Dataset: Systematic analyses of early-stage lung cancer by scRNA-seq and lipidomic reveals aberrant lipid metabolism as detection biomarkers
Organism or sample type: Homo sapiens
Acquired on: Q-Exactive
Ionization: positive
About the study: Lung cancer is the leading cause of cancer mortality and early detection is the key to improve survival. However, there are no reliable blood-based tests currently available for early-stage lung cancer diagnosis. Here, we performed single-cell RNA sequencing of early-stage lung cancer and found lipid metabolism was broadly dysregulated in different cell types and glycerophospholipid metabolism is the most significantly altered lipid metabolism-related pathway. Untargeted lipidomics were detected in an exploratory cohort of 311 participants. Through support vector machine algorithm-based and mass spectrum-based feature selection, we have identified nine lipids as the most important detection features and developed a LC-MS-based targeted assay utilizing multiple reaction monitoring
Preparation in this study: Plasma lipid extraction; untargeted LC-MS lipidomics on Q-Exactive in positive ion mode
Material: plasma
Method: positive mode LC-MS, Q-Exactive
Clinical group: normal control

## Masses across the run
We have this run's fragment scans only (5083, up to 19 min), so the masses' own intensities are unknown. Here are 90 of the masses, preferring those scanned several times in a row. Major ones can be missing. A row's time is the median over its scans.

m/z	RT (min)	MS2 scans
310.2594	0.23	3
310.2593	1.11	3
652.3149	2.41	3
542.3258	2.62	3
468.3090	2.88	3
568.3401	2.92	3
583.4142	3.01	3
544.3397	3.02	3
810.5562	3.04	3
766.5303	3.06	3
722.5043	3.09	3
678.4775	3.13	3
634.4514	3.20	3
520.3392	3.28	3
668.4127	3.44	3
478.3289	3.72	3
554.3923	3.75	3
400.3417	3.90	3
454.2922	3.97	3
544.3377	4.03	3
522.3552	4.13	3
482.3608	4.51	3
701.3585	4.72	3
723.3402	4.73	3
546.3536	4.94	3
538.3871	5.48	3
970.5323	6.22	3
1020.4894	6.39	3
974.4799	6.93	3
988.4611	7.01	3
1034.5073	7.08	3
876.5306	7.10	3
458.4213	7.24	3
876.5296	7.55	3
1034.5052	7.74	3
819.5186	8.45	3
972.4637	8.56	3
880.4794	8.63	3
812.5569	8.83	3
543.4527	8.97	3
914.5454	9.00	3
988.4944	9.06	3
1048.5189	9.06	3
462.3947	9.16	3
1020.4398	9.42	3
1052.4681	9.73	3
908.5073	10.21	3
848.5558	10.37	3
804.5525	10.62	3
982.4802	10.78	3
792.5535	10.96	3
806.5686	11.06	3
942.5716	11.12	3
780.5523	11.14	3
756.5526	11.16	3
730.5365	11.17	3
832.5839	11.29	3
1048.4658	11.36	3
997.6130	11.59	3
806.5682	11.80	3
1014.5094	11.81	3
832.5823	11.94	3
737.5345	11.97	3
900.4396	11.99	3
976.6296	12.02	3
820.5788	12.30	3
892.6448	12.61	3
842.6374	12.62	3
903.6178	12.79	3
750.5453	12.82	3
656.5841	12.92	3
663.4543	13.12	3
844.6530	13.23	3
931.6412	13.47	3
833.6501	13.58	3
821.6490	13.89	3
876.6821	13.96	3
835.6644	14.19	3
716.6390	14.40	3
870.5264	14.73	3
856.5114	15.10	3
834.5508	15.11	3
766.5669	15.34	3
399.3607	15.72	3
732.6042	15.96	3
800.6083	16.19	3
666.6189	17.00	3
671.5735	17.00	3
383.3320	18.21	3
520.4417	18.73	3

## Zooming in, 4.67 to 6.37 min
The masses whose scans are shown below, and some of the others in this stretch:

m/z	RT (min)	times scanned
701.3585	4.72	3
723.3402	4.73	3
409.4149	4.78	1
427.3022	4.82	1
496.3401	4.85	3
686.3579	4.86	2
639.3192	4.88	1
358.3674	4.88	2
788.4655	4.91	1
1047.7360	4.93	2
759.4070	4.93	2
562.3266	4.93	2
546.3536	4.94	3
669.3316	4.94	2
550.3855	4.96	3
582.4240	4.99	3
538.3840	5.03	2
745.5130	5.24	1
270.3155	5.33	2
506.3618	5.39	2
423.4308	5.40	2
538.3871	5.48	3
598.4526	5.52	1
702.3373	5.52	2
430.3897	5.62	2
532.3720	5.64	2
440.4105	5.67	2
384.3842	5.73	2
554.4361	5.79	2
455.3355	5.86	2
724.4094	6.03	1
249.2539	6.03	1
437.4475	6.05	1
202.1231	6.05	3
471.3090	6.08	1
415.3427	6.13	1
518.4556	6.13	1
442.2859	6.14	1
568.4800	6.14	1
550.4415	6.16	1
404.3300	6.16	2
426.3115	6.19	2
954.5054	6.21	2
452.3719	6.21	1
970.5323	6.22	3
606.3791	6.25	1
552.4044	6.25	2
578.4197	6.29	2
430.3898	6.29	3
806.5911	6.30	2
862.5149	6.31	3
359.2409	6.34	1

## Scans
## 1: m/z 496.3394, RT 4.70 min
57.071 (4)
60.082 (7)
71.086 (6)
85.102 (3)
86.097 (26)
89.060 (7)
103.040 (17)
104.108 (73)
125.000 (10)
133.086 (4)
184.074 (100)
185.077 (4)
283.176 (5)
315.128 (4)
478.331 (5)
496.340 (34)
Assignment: [M+H]+ of LPC 16:0, C24H50NO7P (rule-based lipid annotation). The spectrum gives chain length, not branching or attachment site.
Annotated peaks:
  496.340 C24H51NO7P+ (precursor)
  478.331 C24H49NO6P+
  125.000 C2H6O4P+
  104.108 C5H14NO+
  103.040 C4H7O3+
  86.097 C5H12N+
  71.086 C5H11+
  60.082 C3H10N+

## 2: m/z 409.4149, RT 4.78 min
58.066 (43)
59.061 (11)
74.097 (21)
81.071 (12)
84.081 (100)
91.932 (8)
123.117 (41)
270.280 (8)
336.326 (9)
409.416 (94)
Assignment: Likely formula C26H52N2O ([M+H]+, ion C26H53N2O+).
Annotated peaks:
  409.416 C26H53N2O+ (precursor)
  336.326 C22H42NO+
  270.280 C17H36NO+
  123.117 C9H15+
  84.081 C5H10N+
  81.071 C6H9+
  74.097 C4H12N+
  59.061 C2H7N2+
  58.066 C3H8N+
Candidates for C26H52N2O [M+H]+, with the chance of each:
  CCCCCCCCCCCCCCCCC(=O)NC1CC(C)(C)NC(C)(C)C1 (in silico) (0.17)
  something else (0.83)

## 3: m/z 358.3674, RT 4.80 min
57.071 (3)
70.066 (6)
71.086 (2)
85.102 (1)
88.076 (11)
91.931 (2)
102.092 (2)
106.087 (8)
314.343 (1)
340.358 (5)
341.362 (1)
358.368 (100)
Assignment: Composition C22H48NO2+; not identified further.
Annotated peaks:
  358.368 C22H48NO2+ (precursor)
  340.358 C22H46NO+
  314.343 C20H44NO+
  85.102 C6H13+
  71.086 C5H11+
  57.071 C4H9+

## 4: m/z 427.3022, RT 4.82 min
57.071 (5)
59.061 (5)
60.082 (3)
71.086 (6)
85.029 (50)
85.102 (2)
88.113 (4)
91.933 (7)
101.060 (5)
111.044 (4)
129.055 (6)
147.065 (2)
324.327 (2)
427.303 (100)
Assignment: Likely formula C22H44O6 ([M+Na]+, ion C22H44NaO6+). This ion alone may not settle the call.
Annotated peaks:
  427.303 C22H44NaO6+ (precursor)
  147.065 C6H11O4+
  129.055 C6H9O3+
  111.044 C6H7O2+
  101.060 C5H9O2+
  85.102 C6H13+
  85.029 C4H5O2+
  71.086 C5H11+
  57.071 C4H9+

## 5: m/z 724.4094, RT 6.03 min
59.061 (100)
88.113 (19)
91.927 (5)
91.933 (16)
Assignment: Fragments with one fitting formula: 88.113 C5H14N+, 59.061 C2H7N2+.

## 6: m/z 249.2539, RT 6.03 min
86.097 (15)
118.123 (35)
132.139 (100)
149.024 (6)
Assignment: Fragments with one fitting formula: 132.139 C7H18NO+, 118.123 C6H16NO+.

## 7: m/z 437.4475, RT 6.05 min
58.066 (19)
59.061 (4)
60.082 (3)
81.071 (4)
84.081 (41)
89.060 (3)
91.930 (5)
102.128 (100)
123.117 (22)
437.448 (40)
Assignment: Candidate ion formulas, none certain: C28H57N2O+, score 0.55. The first would be C28H56N2O as [M+H]+. Under C28H57N2O+: assigned product ions: 123.117 C9H15+, 102.128 C6H16N+, 84.081 C5H10N+, 81.071 C6H9+, 58.066 C3H8N+.

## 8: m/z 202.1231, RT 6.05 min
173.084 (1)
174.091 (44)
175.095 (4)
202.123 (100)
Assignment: Tentatively 6-ethoxy-2,4-dimethylquinoline, CCOc1ccc2nc(C)cc(C)c2c1 (C13H15NO, [M+H]+).
Annotated peaks:
  202.123 C13H16NO+ (precursor)
  174.091 C11H12NO+
Candidates for C13H15NO [M+H]+, with the chance of each:
  6-ethoxy-2,4-dimethylquinoline, CCOc1ccc2nc(C)cc(C)c2c1 (0.66)
  something else (0.34)

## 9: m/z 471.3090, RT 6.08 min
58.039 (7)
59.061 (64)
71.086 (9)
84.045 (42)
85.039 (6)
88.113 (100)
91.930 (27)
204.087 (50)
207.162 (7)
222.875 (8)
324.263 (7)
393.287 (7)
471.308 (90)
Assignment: Best ion formula, uncertain: C24H48KO6+. This ion alone may not settle the call. Much of the strong signal is not assigned to this ion.

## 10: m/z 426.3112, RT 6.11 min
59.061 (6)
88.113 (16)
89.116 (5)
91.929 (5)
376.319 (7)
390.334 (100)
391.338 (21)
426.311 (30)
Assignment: Losses from the precursor: HCl to 390.334. Fragments with one fitting formula: 88.113 C5H14N+, 59.061 C2H7N2+.

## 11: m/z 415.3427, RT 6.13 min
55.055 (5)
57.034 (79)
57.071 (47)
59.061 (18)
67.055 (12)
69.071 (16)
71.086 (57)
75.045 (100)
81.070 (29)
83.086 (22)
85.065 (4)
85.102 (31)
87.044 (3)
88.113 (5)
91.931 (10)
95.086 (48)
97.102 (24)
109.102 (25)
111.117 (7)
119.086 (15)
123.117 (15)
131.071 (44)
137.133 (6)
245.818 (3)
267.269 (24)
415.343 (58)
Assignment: Likely formula C24H46O5 ([M+H]+, ion C24H47O5+). Likely class: Glycerolipids.
Annotated peaks:
  415.343 C24H47O5+ (precursor)
  267.269 C18H35O+
  137.133 C10H17+
  131.071 C6H11O3+
  123.117 C9H15+
  119.086 C9H11+
  111.117 C8H15+
  109.102 C8H13+
  97.102 C7H13+
  95.086 C7H11+
  85.102 C6H13+
  83.086 C6H11+
  81.070 C6H9+
  75.045 C3H7O2+
  71.086 C5H11+
  69.071 C5H9+
  67.055 C5H7+
  57.071 C4H9+
  57.034 C3H5O+
  55.055 C4H7+
Candidates for C24H48O6 [M+H-H2O]+, with the chance of each:
  3-(2,3-Dihydroxypropoxy)-2-hydroxypropyl stearate, CCCCCCCCCCCCCCCCCC(=O)OCC(O)COCC(O)CO (0.11)
  [2-(2,3-dihydroxypropoxy)-3-hydroxypropyl] octadecanoate, CCCCCCCCCCCCCCCCCC(=O)OCC(CO)OCC(O)CO (0.03)
  something else (0.86)

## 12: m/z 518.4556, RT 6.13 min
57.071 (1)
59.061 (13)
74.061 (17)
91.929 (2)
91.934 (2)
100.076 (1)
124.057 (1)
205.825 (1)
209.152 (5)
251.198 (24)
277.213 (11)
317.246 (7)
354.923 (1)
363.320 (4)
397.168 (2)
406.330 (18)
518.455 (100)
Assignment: Fragments with one fitting formula: 74.061 C3H8NO+, 59.061 C2H7N2+, 57.071 C4H9+.

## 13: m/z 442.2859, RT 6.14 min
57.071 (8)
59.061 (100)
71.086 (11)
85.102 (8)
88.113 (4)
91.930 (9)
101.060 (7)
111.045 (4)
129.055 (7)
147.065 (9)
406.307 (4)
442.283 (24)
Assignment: Fragments with one fitting formula: 85.102 C6H13+, 71.086 C5H11+, 59.061 C2H7N2+, 57.071 C4H9+.

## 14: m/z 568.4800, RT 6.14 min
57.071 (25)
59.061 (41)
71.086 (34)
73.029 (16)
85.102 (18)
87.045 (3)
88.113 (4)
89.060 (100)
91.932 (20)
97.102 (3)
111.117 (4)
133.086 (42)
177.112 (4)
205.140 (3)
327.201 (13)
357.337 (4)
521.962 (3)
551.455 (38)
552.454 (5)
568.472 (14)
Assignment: Tentatively CCCCCCCCCCCCCCCCOCCOCCOCCOCCOCCOCCOCCO or a related isomer (C30H62O8, [M+NH4]+).
Annotated peaks:
  552.454 C29H62NO8+
  551.455 C30H63O8+
  327.201 C14H31O8+
  85.102 C6H13+
  73.029 C3H5O2+
  71.086 C5H11+
  57.071 C4H9+

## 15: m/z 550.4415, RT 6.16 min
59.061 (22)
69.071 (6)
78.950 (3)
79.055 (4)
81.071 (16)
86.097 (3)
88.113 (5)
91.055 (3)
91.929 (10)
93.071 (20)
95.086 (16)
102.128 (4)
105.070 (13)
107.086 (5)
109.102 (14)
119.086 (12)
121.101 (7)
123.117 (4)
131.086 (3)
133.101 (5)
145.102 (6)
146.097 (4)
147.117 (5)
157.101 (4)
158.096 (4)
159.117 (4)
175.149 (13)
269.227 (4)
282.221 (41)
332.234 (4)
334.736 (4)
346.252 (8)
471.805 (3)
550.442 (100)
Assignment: Fragments with one fitting formula: 159.117 C12H15+, 147.117 C11H15+, 146.097 C10H12N+, 145.102 C11H13+, 131.086 C10H11+, 123.117 C9H15+, 121.101 C9H13+, 109.102 C8H13+, 107.086 C8H11+, 105.070 C8H9+, 102.128 C6H16N+, 95.086 C7H11+, 93.071 C7H9+, 91.055 C7H7+, 88.113 C5H14N+, 86.097 C5H12N+, 81.071 C6H9+, 79.055 C6H7+, 69.071 C5H9+, 59.061 C2H7N2+.

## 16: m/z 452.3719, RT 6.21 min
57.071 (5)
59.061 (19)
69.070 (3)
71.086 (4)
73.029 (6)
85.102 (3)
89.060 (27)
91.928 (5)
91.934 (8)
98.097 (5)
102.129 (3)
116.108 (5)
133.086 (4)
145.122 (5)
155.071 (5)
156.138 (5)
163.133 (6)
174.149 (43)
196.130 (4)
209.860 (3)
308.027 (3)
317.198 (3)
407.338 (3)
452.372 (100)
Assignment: Likely formula C25H51NO4 ([M+Na]+, ion C25H51NNaO4+). Likely class: Fatty Acyls. This ion alone may not settle the call.
Annotated peaks:
  452.372 C25H51NNaO4+ (precursor)
  174.149 C9H20NO2+
  163.133 C8H19O3+
  156.138 C9H18NO+
  155.071 C8H11O3+
  145.122 C8H17O2+
  116.108 C6H14NO+
  102.129 C6H16N+
  98.097 C6H12N+
  85.102 C6H13+
  73.029 C3H5O2+
  71.086 C5H11+
  69.070 C5H9+
  57.071 C4H9+

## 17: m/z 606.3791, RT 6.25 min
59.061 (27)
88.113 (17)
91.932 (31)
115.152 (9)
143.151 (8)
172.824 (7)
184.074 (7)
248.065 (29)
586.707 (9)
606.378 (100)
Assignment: Fragments with one fitting formula: 88.113 C5H14N+, 59.061 C2H7N2+.

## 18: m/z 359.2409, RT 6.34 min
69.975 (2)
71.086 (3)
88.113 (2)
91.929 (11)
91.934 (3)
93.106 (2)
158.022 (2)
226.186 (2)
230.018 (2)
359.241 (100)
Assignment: Composition C17H36NaO6+; not identified further. This ion alone may not settle the call.

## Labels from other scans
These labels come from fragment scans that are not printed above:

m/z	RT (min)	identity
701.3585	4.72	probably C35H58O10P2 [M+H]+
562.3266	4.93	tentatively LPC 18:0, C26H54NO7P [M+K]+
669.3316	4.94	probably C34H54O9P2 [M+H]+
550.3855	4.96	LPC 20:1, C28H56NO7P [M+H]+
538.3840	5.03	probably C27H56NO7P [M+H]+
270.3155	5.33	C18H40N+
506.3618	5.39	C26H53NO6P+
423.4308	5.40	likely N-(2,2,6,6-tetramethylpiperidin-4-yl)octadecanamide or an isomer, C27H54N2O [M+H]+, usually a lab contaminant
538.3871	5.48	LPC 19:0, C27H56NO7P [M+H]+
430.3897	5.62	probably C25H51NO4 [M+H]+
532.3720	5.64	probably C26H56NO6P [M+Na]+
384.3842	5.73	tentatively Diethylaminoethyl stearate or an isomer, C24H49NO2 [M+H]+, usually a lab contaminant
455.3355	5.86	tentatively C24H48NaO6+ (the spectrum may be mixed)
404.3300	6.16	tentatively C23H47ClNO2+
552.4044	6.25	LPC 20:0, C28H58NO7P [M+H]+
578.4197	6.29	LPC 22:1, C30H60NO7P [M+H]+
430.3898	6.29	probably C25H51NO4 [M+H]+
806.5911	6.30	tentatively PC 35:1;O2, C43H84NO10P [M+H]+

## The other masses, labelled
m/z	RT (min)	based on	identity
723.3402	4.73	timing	probably [M+Na]+ of the molecule that gives 701.3585 (C35H58O10P2)
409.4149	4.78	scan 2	probably C26H52N2O [M+H]+
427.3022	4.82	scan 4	probably C22H44O6 [M+Na]+
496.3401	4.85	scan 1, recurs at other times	LPC 16:0, C24H50NO7P [M+H]+ (perhaps background, or a peak's tail)
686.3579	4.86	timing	probably [M+NH4]+ of the molecule that gives 669.3316 (C34H54O9P2)
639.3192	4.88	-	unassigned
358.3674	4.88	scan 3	C22H48NO2+
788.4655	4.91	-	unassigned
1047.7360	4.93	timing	probably [2M+H]+ of the molecule that gives 562.3266 (tentatively LPC 18:0)
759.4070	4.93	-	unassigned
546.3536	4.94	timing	probably [M+Na]+ of the molecule that gives 562.3266 (tentatively LPC 18:0)
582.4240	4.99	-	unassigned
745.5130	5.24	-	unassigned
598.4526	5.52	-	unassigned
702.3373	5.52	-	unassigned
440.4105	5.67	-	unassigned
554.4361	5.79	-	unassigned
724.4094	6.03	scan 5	unassigned
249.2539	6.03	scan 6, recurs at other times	unassigned (perhaps background, or a peak's tail)
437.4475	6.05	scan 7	unassigned
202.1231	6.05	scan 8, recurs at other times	tentatively 6-ethoxy-2,4-dimethylquinoline, C13H15NO [M+H]+ (perhaps background, or a peak's tail)
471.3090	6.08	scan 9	tentatively C24H48KO6+ (the spectrum may be mixed)
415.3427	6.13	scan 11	probably C24H46O5 [M+H]+
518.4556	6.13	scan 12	unassigned
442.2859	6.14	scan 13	unassigned
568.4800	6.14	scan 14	tentatively CCCCCCCCCCCCCCCCOCCOCCOCCOCCOCCOCCOCCO or an isomer, C30H62O8 [M+NH4]+, usually a lab contaminant
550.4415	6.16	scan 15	unassigned
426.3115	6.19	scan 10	unassigned
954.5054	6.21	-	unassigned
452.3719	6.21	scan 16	probably C25H51NO4 [M+Na]+
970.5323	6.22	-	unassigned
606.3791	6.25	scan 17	unassigned
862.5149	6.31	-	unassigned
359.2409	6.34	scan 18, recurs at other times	probably C17H36NaO6+ (perhaps background, or a peak's tail)

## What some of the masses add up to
- At 4.72 min, 2 masses probably come from one molecule, C35H58O10P2: 701.3585 [M+H]+ and 723.3402 [M+Na]+.
- At 4.93 min, 3 masses probably come from one molecule, tentatively LPC 18:0 (C26H54NO7P): 562.3266 [M+K]+, 546.3536 [M+Na]+ and 1047.7360 [2M+H]+.
- At 4.94 min, 2 masses probably come from one molecule, C34H54O9P2: 669.3316 [M+H]+ and 686.3579 [M+NH4]+.